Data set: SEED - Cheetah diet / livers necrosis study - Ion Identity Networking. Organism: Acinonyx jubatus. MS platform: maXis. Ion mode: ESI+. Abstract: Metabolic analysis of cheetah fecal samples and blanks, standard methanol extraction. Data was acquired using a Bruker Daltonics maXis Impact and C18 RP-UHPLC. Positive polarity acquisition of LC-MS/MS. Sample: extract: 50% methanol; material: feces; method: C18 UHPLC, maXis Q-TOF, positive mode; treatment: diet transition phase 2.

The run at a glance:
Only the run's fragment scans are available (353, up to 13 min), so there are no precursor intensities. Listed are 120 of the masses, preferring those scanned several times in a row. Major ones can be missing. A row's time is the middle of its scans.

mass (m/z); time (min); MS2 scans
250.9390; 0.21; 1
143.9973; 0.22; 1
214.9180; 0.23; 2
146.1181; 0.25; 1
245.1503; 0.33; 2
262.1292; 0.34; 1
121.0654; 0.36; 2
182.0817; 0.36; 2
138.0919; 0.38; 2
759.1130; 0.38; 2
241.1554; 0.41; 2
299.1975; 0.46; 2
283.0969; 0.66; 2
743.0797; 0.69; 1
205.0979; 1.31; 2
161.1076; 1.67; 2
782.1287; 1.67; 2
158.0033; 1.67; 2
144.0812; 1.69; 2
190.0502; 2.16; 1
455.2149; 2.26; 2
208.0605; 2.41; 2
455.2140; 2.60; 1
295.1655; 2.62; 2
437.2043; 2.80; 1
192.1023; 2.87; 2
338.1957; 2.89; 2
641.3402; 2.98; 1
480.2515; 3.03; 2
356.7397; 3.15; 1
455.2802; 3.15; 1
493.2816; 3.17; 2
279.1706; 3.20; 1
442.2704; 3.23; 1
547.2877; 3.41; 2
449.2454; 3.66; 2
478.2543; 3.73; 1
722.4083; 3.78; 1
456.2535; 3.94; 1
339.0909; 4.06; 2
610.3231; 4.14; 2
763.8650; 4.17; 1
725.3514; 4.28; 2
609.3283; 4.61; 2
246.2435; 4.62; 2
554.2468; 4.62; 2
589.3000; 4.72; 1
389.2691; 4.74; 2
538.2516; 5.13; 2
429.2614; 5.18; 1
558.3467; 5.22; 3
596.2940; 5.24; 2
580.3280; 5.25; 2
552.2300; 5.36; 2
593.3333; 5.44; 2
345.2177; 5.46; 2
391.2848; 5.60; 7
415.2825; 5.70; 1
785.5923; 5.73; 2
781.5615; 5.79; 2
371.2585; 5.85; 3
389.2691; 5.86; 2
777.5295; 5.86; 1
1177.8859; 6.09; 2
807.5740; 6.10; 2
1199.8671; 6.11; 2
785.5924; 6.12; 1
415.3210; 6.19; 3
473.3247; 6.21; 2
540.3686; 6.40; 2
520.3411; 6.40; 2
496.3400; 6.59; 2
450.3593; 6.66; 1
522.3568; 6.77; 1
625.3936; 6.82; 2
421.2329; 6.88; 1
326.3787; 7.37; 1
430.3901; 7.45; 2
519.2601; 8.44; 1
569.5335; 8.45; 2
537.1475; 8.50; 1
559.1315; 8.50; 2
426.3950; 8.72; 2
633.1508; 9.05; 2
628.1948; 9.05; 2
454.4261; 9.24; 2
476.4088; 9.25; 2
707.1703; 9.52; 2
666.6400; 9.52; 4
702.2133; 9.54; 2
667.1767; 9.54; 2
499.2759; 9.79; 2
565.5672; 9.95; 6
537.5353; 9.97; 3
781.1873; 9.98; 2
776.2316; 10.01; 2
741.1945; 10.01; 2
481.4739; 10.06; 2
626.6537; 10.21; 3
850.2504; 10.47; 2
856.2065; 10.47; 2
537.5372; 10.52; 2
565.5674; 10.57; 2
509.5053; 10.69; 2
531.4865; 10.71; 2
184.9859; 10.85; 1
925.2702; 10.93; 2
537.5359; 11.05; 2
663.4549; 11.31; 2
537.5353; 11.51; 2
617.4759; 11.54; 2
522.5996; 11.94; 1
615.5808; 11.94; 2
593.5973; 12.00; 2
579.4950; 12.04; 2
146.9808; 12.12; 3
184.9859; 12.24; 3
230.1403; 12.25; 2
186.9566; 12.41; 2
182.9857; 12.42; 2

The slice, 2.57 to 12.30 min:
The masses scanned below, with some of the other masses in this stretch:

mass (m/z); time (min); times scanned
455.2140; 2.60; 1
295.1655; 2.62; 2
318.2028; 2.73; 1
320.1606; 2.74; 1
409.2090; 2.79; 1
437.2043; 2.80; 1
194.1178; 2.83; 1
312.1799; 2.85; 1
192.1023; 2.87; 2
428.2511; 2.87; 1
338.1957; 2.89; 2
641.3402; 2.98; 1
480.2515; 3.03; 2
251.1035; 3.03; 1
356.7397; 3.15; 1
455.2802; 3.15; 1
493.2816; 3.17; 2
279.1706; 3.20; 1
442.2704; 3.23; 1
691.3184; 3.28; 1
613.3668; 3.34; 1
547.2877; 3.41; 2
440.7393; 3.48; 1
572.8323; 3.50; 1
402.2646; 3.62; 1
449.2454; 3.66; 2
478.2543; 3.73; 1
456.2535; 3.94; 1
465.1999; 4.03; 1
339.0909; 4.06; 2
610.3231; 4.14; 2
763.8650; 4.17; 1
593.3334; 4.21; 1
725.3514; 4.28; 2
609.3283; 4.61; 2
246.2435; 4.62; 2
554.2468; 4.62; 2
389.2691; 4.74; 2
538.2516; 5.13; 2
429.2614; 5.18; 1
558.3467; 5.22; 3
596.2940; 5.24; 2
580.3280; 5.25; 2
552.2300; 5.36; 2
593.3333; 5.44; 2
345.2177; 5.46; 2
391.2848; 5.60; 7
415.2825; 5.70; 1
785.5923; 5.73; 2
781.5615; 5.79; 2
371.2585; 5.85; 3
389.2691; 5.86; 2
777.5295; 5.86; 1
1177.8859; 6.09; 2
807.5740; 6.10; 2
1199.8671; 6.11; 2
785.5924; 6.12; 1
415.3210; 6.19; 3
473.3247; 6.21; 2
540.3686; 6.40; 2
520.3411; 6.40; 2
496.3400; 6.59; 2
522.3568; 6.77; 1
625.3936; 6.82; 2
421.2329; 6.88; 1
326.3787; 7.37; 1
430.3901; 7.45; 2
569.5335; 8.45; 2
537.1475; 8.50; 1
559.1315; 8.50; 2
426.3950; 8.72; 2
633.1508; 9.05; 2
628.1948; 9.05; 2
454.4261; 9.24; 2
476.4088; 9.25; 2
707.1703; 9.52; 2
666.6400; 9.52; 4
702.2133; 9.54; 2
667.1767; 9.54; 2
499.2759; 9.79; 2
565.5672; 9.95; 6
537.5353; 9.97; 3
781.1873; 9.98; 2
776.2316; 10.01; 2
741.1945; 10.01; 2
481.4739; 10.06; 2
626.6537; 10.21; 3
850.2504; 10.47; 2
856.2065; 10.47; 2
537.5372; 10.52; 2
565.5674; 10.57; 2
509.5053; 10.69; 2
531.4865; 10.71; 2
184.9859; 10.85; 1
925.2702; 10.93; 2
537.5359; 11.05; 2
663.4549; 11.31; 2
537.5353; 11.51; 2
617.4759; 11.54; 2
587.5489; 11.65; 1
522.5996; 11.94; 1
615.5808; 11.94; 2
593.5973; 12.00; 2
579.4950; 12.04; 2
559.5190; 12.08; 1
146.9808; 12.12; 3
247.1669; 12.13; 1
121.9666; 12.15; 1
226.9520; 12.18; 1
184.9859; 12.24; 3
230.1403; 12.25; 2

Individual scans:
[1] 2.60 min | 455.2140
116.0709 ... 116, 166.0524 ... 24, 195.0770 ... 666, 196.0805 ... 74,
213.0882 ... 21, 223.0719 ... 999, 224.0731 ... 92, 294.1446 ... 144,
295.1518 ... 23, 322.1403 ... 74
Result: By mass alone: 116.0709 C5H10NO2+. Tentative formulas, best first: C20H31N4O8+, score 0.12. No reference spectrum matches.

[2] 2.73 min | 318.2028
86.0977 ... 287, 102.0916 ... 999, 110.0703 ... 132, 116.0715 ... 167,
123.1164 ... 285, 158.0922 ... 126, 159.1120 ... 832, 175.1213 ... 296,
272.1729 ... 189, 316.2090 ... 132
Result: Ion C14H28N3O5+, likely [M+H]+ of C14H27N3O5; structure open. This scan alone may not settle the call.
Possible structures for C14H27N3O5 [M+H]+ (probability):
Ser-Val-Leu, CC(C)CC(NC(=O)C(NC(=O)C(N)CO)C(C)C)C(=O)O (13%)
Ser-Val-Ile, CCC(C)C(NC(=O)C(NC(=O)C(N)CO)C(C)C)C(=O)O (6%)
not listed (81%)
Peak assignments:
102.0916: C5H12NO+
116.0715: C5H10NO2+
123.1164: C9H15+
158.0922: C6H12N3O2+

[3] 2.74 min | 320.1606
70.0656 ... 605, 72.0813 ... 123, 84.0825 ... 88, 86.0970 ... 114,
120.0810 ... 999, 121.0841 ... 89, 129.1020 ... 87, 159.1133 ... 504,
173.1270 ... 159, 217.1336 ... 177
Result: [M+H]+ of C16H21N3O4; probably Pro-Phe-Gly, O=C(O)CNC(=O)C(Cc1ccccc1)NC(=O)C1CCCN1 or a near isomer. Likely class: Polypeptides.
Peak assignments:
70.0656: C4H8N+
72.0813: C4H10N+
86.0970: C5H12N+
120.0810: C8H10N+
129.1020: C6H13N2O+
159.1133: C7H15N2O2+
217.1336: C13H17N2O+

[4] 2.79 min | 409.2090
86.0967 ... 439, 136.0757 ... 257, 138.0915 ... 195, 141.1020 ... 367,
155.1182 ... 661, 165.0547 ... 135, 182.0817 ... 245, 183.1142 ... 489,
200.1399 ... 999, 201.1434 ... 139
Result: Tentatively Asn-Leu-Tyr, CC(C)CC(NC(=O)C(N)CC(N)=O)C(=O)NC(Cc1ccc(O)cc1)C(=O)O or a related isomer (C19H28N4O6, [M+H]+). Likely class: Polypeptides.
Possible structures for C19H28N4O6 [M+H]+ (probability):
Asn-Leu-Tyr, CC(C)CC(NC(=O)C(N)CC(N)=O)C(=O)NC(Cc1ccc(O)cc1)C(=O)O (42%)
Asn-Ile-Tyr, CCC(C)C(NC(=O)C(N)CC(N)=O)C(=O)NC(Cc1ccc(O)cc1)C(=O)O (10%)
not listed (48%)
Peak assignments:
86.0967: C5H12N+
136.0757: C8H10NO+
138.0915: C8H12NO+
141.1020: C7H13N2O+
155.1182: C8H15N2O+
165.0547: C9H9O3+
182.0817: C9H12NO3+
183.1142: C9H15N2O2+
200.1399: C9H18N3O2+

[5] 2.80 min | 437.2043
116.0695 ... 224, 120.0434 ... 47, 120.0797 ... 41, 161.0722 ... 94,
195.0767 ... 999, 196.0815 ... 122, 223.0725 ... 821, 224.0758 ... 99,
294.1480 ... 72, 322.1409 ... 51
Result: Best ion formula, uncertain: C20H29N4O7+.
Peak assignments:
161.0722: C9H9N2O+
195.0767: C9H11N2O3+
223.0725: C10H11N2O4+
322.1409: C15H20N3O5+

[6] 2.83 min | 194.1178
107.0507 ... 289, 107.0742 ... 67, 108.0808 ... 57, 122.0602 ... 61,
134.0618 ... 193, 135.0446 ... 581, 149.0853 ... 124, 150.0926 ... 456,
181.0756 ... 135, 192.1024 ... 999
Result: Ion formula C11H16NO2+; adduct and structure open. This scan alone may not settle the call.

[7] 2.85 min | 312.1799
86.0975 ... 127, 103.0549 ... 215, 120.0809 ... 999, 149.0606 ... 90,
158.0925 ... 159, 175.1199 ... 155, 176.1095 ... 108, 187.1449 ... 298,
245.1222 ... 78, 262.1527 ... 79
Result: By mass alone: 120.0809 C8H10N+, 103.0549 C8H7+. Possible markers: 120.0809 (phenylalanine immonium). Tentative formulas, best first: C16H26NO5+, score 0.21. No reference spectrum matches.

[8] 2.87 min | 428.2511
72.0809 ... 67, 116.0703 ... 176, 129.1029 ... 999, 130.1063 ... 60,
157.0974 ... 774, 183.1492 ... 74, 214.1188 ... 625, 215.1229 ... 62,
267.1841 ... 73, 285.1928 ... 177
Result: Tentatively CC(C)C(NC(=O)CN)C(=O)NCC(=O)NC(C(=O)N1CCCC1C(=O)O)C(C)C or a related isomer (C19H33N5O6, [M+H]+). Likely class: Polypeptides.
Peak assignments:
72.0809: C4H10N+
116.0703: C5H10NO2+
129.1029: C6H13N2O+
157.0974: C7H13N2O2+
183.1492: C10H19N2O+
214.1188: C9H16N3O3+
285.1928: C13H25N4O3+

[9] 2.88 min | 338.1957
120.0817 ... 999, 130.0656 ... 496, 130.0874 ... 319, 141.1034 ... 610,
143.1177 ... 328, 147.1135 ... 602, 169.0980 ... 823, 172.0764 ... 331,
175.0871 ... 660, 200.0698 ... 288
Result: By mass alone: 147.1135 C6H15N2O2+, 141.1034 C7H13N2O+, 130.0874 C6H12NO2+, 130.0656 C9H8N+, 120.0817 C8H10N+. Possible markers: 130.0656 (indole methylene), 120.0817 (phenylalanine immonium). No formula scored well. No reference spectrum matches.

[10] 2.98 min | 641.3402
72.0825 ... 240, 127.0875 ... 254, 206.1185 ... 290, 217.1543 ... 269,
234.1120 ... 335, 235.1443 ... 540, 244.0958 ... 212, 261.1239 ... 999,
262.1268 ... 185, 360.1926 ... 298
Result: By mass alone: 127.0875 C6H11N2O+. No formula scored well. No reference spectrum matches.

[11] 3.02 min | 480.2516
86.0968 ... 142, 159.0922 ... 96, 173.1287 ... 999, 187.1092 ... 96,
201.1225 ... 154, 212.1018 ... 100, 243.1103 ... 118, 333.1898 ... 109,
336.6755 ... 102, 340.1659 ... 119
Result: By mass alone: 159.0922 C10H11N2+, 86.0968 C5H12N+. No formula scored well. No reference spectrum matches.

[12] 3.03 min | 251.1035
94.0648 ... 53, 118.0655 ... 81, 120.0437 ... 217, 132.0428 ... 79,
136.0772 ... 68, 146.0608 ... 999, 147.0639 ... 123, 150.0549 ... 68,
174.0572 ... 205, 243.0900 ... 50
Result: Ion C12H15N2O4+, likely [M+H]+ of C12H14N2O4; structure open. This scan alone may not settle the call.
Possible structures for C12H14N2O4 [M+H]+ (probability):
2-acetamido-4-(2-aminophenyl)-4-oxobutanoic acid, CC(=O)NC(CC(=O)c1ccccc1N)C(=O)O (13%)
4-(2-acetamidophenyl)-2-amino-4-oxobutanoic acid, CC(=O)Nc1ccccc1C(=O)CC(N)C(=O)O (3%)
not listed (84%)
Peak assignments:
94.0648: C6H8N+
118.0655: C8H8N+
146.0608: C9H8NO+
150.0549: C8H8NO2+

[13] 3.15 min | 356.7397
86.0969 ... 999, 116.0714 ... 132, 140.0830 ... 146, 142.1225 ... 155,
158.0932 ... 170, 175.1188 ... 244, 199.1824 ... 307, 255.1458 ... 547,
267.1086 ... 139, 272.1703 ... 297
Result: By mass alone: 116.0714 C5H10NO2+, 86.0969 C5H12N+. Possible markers: 86.0969 (leucine or isoleucine immonium). No formula scored well. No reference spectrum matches.

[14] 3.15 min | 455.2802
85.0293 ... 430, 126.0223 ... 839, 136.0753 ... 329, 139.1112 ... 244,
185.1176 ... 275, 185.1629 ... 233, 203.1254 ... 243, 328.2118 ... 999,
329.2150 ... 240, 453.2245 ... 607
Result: By mass alone: 85.0293 C4H5O2+. No formula scored well. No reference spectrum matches.

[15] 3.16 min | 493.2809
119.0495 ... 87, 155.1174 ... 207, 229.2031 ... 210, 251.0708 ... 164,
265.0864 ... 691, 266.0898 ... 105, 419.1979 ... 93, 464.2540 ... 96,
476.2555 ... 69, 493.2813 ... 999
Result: Tentatively O=C1C2c3cc(ccc3OC2c2ccc(O)cc2)C2CC(O)=NCCCN1CCCCNCCCN2 or a related isomer (C28H36N4O4, [M+H]+).
Possible structures for C28H36N4O4 [M+H]+ (probability):
O=C1C2c3cc(ccc3OC2c2ccc(O)cc2)C2CC(O)=NCCCN1CCCCNCCCN2 (35%)
O=C1CC2NCCCNCCCCN(CCCN1)C(=O)C=Cc1ccc(O)c(c1)Oc1ccc2cc1 (12%)
O=C1CC2NCCCNCCCCN(CCCN1)C(=O)C1c3c(cccc32)OC1c1ccc(O)cc1 (11%)
O=C1CC2NCCCCNCCCN(CCCN1)C(=O)C1c3cc2ccc3OC1c1ccc(O)cc1 (6%)
not listed (36%)
Peak assignments:
119.0495: C8H7O+
155.1174: C8H15N2O+
229.2031: C11H25N4O+
251.0708: C16H11O3+
265.0864: C17H13O3+
419.1979: C25H27N2O4+
464.2540: C27H34N3O4+
476.2555: C28H34N3O4+
493.2813: C28H37N4O4+ precursor

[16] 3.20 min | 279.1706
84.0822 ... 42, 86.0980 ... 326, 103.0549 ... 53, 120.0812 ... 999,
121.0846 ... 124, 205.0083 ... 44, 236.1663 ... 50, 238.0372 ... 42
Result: Tentatively 2-[[(2S)-2-amino-3-phenylpropanoyl]amino]hexanoic acid, CCCCC(NC(=O)C(N)Cc1ccccc1)C(=O)O or a related isomer (C15H22N2O3, [M+H]+). Likely class: Carboxylic acids and derivatives. This scan alone may not settle the call.
Peak assignments:
103.0549: C8H7+
120.0812: C8H10N+
236.1663: C14H22NO2+

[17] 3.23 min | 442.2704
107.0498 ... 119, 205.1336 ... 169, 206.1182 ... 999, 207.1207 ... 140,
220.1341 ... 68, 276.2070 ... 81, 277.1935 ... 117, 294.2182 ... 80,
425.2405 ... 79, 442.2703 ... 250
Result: Ion C25H36N3O4+, likely [M+H]+ of C25H35N3O4; structure open. Likely class: Phenols.
Possible structures for C25H35N3O4 [M+H]+ (probability):
NCCCCN(CCCNC(=O)CCc1ccc(O)cc1)C(=O)CCc1ccc(O)cc1 (in silico) (11%)
O=C(CCc1ccc(O)cc1)NCCCCNCCCNC(=O)CCc1ccc(O)cc1 (in silico) (5%)
not listed (84%)
Peak assignments:
107.0498: C7H7O+
205.1336: C12H17N2O+
206.1182: C12H16NO2+
220.1341: C13H18NO2+
276.2070: C16H26N3O+
294.2182: C16H28N3O2+
442.2703: C25H36N3O4+ precursor

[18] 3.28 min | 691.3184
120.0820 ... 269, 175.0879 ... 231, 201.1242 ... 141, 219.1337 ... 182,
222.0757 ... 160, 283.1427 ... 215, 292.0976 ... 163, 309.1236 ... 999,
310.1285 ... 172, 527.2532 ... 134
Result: Best ion formula, uncertain: C33H47N4O12+.
Peak assignments:
120.0820: C8H10N+
175.0879: C10H11N2O+
201.1242: C9H17N2O3+
219.1337: C9H19N2O4+
222.0757: C9H10N4O3+•
283.1427: C14H21NO5+•
292.0976: C18H14NO3+
309.1236: C18H17N2O3+

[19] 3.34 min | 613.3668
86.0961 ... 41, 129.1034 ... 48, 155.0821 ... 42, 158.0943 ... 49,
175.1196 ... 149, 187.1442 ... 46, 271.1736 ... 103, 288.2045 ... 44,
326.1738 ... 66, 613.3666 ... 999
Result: Best ion formula, uncertain: C27H49N8O8+.
Peak assignments:
86.0961: C5H12N+
129.1034: C6H13N2O+
155.0821: C7H11N2O2+
175.1196: C6H15N4O2+
187.1442: C9H19N2O2+
271.1736: C7H23N6O5+
288.2045: C12H26N5O3+
326.1738: C16H20N7O+
613.3666: C27H49N8O8+ precursor

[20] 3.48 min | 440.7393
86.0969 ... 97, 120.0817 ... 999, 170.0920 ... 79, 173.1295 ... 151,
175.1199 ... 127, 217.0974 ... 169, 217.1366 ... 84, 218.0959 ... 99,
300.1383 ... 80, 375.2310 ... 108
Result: By mass alone: 120.0817 C8H10N+, 86.0969 C5H12N+. Possible markers: 120.0817 (phenylalanine immonium). No formula scored well. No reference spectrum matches.

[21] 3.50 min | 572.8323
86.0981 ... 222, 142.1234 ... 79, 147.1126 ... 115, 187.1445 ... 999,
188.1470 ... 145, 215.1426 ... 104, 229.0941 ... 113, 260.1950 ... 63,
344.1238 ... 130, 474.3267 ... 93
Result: By mass alone: 147.1126 C6H15N2O2+, 142.1234 C8H16NO+. No formula scored well. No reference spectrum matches.

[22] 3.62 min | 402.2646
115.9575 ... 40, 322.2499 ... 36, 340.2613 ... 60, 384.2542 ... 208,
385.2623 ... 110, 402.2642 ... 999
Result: Best ion formula, uncertain: C24H36NO4+. This scan alone may not settle the call.
Possible structures for C24H35NO4 [M+H]+ (probability):
Aspochalasin D, CC1=CC2C=C(C)C(C)C3C(CC(C)C)N=C(O)C23C(=O)C=CC(O)C(O)CC1 (12%)
Aspochalasin S, CC1=CC2C=C(C)C(C)C3C(CC(C)C)NC(=O)C23C(=O)CC(O)C(=O)CCC1 (4%)
Aspochalasin P, CC1=CC2C=C(C)C(C)C3C(CC(C)C)NC(=O)C23C(=O)CCC(=O)C(O)CC1 (3%)
not listed (81%)
Peak assignments:
322.2499: C20H34O3+•
384.2542: C24H34NO3+
385.2623: C24H35NO3+•
402.2642: C24H36NO4+ precursor

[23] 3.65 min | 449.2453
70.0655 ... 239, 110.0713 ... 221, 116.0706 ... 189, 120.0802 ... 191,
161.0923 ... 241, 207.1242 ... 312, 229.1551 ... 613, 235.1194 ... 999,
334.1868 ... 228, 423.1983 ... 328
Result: Reads as magnesium adduct ion (MgC17H37N4O8+).

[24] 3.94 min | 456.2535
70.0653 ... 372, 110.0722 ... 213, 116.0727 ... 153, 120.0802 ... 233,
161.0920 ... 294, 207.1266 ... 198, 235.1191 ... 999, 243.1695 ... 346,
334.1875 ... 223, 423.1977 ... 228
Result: By mass alone: 161.0920 C6H13N2O3+, 70.0653 C4H8N+. Possible markers: 70.0653 (proline immonium). No formula scored well. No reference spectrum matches.

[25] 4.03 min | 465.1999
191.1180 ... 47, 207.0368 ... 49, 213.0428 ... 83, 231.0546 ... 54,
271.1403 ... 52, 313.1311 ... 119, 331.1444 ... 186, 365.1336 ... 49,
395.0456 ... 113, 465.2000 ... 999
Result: Ion C24H30N2NaO6+, likely [M+Na]+ of C24H30N2O6; structure open. Likely class: Cinnamic acids and derivatives. This ion alone may not settle the call.
Peak assignments:
191.1180: C11H15N2O+
231.0546: C13H8N2NaO+
313.1311: C19H18N2NaO+
331.1444: C21H19N2O2+
465.2000: C24H30N2NaO6+ precursor

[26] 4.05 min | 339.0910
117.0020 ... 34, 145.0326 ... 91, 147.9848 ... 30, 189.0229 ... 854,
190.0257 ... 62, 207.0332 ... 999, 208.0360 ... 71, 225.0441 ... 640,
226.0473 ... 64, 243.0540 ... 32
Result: Reads as siloxane background ion.

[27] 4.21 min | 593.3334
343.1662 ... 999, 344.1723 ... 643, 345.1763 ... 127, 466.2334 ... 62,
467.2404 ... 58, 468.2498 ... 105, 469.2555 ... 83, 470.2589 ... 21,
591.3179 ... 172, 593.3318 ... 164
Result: Ion C33H45N4O6+, likely [M+H]+ of C33H44N4O6; structure open. Likely class: Tetrapyrroles and derivatives.
Possible structures for C33H44N4O6 [M+H]+ (probability):
CCC1=C(C)C(=O)NC1CC1=NC(=Cc2[nH]c(CC3NC(=O)C(CC)C3C)c(C)c2CCC(=O)O)C(CCC(=O)O)=C1C (in silico) (12%)
CCC=C(C)C(Cc1[nH]c(C=C2N=C(CC3NC(=O)C(C)=C3CC)C(C)=C2CCC(=O)O)c(CCC(=O)O)c1C)NC=O (4%)
not listed (84%)
Peak assignments:
343.1662: C19H23N2O4+
466.2334: C26H32N3O5+
468.2498: C26H34N3O5+
593.3318: C33H45N4O6+ precursor

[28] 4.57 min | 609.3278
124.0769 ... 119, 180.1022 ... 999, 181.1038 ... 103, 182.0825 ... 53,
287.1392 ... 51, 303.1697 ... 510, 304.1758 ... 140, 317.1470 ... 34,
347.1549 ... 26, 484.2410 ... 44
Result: Ion C33H45N4O7+, likely [M+H]+ of C33H44N4O7; structure open.
Peak assignments:
124.0769: C7H10NO+
180.1022: C10H14NO2+
182.0825: C9H12NO3+
287.1392: C16H19N2O3+

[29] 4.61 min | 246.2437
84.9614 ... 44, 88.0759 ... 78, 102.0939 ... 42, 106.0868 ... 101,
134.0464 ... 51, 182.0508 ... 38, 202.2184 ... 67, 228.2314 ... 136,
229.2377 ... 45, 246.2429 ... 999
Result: Ion formula C14H32NO2+; adduct and structure open. This scan alone may not settle the call.

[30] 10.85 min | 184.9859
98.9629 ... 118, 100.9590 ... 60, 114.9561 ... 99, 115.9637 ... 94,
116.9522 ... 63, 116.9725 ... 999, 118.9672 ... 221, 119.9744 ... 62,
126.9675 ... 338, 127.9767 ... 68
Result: Reads as inorganic or metal-containing ion.

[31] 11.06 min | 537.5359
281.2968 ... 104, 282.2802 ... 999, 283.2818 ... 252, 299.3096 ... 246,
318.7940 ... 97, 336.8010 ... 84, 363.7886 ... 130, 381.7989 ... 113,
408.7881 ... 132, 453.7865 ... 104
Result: Tentatively N-[2-(hexadecanoylamino)ethyl]hexadecanamide, CCCCCCCCCCCCCCCC(=O)NCCNC(=O)CCCCCCCCCCCCCCC or a related isomer (C34H68N2O2, [M+H]+). Likely class: Fatty Acyls.
Peak assignments:
281.2968: C18H37N2+
282.2802: C18H36NO+

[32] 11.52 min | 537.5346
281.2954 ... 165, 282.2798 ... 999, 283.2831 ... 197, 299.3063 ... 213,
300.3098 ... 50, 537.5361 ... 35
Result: Tentatively N-[2-(hexadecanoylamino)ethyl]hexadecanamide, CCCCCCCCCCCCCCCC(=O)NCCNC(=O)CCCCCCCCCCCCCCC or a related isomer (C34H68N2O2, [M+H]+). Likely class: Fatty Acyls.
Peak assignments:
281.2954: C18H37N2+
282.2798: C18H36NO+
299.3063: C18H39N2O+
537.5361: C34H69N2O2+ precursor

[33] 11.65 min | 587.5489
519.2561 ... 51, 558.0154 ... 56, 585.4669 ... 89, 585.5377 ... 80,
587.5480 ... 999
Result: Reads as inorganic or metal-containing ion. This scan alone may not settle the call.

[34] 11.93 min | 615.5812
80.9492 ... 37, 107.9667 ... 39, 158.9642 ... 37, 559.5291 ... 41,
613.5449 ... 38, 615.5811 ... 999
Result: Ion formula C38H76N2NaO2+; adduct and structure open. This ion alone may not settle the call.

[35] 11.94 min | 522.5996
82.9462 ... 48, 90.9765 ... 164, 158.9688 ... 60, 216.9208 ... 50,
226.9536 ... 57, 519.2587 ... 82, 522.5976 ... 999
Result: Reads as inorganic or metal-containing ion.

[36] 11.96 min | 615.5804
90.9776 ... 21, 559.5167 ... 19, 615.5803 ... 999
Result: Reads as inorganic or metal-containing ion. This scan alone may not settle the call.

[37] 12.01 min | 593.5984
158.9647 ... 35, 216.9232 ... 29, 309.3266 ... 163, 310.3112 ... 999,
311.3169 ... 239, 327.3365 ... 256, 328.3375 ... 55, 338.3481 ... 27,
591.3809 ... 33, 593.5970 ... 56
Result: Best ion formula, uncertain: C38H77N2O2+. This spectrum alone may not be enough to confirm it.
Possible structures for C38H76N2O2 [M+H]+ (probability):
CCCCCCCCCCCCCCCCCC(=O)NCCNC(=O)CCCCCCCCCCCCCCCCC (41%)
not listed (59%)
Peak assignments:
309.3266: C20H41N2+
310.3112: C20H40NO+
327.3365: C20H43N2O+
593.5970: C38H77N2O2+ precursor

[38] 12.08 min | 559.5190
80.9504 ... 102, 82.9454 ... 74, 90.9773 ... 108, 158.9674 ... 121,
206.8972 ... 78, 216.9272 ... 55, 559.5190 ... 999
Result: Reads as inorganic or metal-containing ion.

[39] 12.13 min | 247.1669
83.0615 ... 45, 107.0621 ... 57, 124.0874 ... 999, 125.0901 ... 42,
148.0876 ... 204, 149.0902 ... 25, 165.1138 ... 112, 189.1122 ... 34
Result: Best ion formula, uncertain: C12H19N6+.
Peak assignments:
83.0615: C4H7N2+
124.0874: C6H10N3+
148.0876: C8H10N3+
165.1138: C8H13N4+

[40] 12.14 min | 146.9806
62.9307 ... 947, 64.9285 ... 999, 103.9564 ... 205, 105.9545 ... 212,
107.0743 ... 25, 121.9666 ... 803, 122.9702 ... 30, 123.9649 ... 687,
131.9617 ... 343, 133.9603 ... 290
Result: Reads as inorganic or metal-containing ion.

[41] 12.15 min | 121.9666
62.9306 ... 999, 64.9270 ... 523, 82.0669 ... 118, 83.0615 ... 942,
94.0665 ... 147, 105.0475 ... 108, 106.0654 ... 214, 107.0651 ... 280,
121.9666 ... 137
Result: Reads as inorganic or metal-containing ion. This scan alone may not settle the call.

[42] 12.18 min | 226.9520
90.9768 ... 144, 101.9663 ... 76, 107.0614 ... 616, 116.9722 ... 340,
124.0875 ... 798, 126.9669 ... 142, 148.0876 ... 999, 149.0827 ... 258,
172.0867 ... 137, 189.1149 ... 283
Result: Reads as salt cluster ion. This scan alone may not settle the call.

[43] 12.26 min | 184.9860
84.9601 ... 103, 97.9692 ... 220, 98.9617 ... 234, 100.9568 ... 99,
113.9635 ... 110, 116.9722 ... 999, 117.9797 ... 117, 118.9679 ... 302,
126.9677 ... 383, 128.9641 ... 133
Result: Reads as inorganic or metal-containing ion.

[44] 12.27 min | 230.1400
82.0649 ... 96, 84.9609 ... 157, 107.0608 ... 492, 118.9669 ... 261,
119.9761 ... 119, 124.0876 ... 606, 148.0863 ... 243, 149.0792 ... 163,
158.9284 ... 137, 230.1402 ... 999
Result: Best ion formula, uncertain: C12H16N5+. This scan alone may not settle the call.

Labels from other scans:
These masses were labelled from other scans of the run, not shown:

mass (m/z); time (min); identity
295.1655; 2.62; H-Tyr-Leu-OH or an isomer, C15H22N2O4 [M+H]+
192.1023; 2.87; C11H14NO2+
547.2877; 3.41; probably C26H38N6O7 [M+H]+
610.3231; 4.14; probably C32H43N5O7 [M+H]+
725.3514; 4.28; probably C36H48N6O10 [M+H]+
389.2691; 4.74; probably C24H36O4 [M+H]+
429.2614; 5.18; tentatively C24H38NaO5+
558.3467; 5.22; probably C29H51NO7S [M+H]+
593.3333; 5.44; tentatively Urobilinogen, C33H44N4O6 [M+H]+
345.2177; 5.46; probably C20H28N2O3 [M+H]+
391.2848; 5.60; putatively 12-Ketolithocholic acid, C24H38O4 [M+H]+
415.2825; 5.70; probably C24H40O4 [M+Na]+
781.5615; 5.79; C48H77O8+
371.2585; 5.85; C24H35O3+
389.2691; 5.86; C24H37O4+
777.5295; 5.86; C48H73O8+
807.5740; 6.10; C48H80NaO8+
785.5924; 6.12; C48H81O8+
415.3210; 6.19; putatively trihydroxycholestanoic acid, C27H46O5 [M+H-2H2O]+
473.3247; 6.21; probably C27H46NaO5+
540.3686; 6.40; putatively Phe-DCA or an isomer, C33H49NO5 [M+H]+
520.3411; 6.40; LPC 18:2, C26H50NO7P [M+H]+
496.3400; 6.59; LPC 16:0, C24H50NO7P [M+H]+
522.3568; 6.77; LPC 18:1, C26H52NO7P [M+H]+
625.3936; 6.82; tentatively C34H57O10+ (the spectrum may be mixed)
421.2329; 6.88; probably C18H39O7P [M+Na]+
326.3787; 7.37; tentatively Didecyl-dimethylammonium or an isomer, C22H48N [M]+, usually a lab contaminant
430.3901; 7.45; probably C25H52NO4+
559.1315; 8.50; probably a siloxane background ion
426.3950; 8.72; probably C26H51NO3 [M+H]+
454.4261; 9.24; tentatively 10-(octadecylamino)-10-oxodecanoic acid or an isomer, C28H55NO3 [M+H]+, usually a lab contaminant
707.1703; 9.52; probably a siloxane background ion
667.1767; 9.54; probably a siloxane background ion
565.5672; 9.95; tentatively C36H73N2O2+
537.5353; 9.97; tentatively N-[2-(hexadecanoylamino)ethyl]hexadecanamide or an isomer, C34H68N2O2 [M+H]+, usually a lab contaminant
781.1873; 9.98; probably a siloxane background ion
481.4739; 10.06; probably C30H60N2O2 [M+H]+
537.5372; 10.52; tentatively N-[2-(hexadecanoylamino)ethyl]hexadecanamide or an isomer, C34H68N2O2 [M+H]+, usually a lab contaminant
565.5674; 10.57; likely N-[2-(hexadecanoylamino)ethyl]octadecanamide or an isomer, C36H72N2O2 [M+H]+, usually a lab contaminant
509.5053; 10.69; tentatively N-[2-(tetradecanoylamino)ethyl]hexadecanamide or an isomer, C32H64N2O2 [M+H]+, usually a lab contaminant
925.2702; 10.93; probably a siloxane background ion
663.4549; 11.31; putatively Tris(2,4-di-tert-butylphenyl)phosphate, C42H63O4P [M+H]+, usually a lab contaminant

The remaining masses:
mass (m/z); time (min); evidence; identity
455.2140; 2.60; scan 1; unknown
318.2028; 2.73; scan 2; probably C14H27N3O5 [M+H]+
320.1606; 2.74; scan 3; likely Pro-Phe-Gly or an isomer, C16H21N3O4 [M+H]+
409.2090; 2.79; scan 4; tentatively Asn-Leu-Tyr or an isomer, C19H28N4O6 [M+H]+
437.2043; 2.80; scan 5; tentatively C20H29N4O7+
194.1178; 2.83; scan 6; probably C11H16NO2+
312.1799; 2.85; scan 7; unknown
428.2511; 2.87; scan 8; tentatively CC(C)C(NC(=O)CN)C(=O)NCC(=O)NC(C(=O)N1CCCC1C(=O)O)C(C)C or an isomer, C19H33N5O6 [M+H]+
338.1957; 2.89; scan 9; unknown
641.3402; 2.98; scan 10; unknown
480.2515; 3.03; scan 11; unknown
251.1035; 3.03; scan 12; probably C12H14N2O4 [M+H]+
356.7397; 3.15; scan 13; unknown
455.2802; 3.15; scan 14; unknown
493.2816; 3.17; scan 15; tentatively O=C1C2c3cc(ccc3OC2c2ccc(O)cc2)C2CC(O)=NCCCN1CCCCNCCCN2 or an isomer, C28H36N4O4 [M+H]+
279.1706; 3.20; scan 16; tentatively 2-[[(2S)-2-amino-3-phenylpropanoyl]amino]hexanoic acid or an isomer, C15H22N2O3 [M+H]+
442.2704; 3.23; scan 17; probably C25H35N3O4 [M+H]+
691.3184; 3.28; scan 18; tentatively C33H47N4O12+
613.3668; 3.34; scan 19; tentatively C27H49N8O8+
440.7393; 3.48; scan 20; unknown
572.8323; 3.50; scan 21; unknown
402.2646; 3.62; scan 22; tentatively C24H36NO4+
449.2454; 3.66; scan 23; probably a magnesium adduct ion
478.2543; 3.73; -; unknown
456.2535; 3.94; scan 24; unknown
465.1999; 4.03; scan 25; probably C24H30N2O6 [M+Na]+
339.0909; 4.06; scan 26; probably a siloxane background ion
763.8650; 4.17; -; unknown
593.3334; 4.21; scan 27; probably C33H44N4O6 [M+H]+
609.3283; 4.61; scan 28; probably C33H44N4O7 [M+H]+
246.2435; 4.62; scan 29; probably C14H32NO2+
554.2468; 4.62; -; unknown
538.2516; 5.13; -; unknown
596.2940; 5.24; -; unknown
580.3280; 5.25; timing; probably [M+Na]+ of the molecule that gives 558.3467 (C29H51NO7S)
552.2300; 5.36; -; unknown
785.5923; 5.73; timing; probably [2M+H]+ of the molecule that gives 415.2825 (C24H40O4)
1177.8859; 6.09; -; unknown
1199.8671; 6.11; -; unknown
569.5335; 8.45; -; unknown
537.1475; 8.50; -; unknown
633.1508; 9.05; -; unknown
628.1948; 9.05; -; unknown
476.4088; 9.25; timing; probably [M+Na]+ of the molecule that gives 454.4261 (tentatively 10-(octadecylamino)-10-oxodecanoic acid or an isomer), usually a lab contaminant
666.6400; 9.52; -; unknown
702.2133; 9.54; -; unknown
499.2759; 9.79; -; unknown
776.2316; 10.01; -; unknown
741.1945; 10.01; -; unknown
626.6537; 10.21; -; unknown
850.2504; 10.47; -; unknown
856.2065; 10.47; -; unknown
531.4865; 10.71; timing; probably [M+Na]+ of the molecule that gives 509.5053 (C32H64N2O2), usually a lab contaminant
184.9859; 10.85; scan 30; probably an inorganic or metal-containing ion
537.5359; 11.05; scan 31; tentatively N-[2-(hexadecanoylamino)ethyl]hexadecanamide or an isomer, C34H68N2O2 [M+H]+, usually a lab contaminant
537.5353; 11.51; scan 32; tentatively N-[2-(hexadecanoylamino)ethyl]hexadecanamide or an isomer, C34H68N2O2 [M+H]+, usually a lab contaminant
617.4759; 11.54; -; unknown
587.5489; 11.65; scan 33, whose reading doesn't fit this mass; unknown
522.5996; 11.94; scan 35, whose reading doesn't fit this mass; unknown
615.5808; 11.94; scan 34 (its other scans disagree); probably C38H76N2NaO2+
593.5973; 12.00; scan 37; tentatively C38H77N2O2+
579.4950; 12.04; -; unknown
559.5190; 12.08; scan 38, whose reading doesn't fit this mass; unknown
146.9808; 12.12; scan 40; probably an inorganic or metal-containing ion
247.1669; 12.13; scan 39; tentatively C12H19N6+
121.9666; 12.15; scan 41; probably an inorganic or metal-containing ion
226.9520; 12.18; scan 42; probably a salt cluster ion
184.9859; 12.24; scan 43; probably an inorganic or metal-containing ion
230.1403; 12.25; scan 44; tentatively C12H16N5+

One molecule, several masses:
- At 5.22 min, 2 masses probably come from one molecule, C29H51NO7S: 558.3467 [M+H]+ and 580.3280 [M+Na]+.
- At 5.70 min, 2 masses probably come from one molecule, C24H40O4: 415.2825 [M+Na]+ and 785.5923 [2M+H]+.
- At 9.24 min, 2 masses probably come from one molecule, tentatively 10-(octadecylamino)-10-oxodecanoic acid or an isomer (C28H55NO3), usually a lab contaminant: 454.4261 [M+H]+ and 476.4088 [M+Na]+.
- At 10.69 min, 2 masses probably come from one molecule, tentatively N-[2-(tetradecanoylamino)ethyl]hexadecanamide or an isomer (C32H64N2O2), usually a lab contaminant: 509.5053 [M+H]+ and 531.4865 [M+Na]+.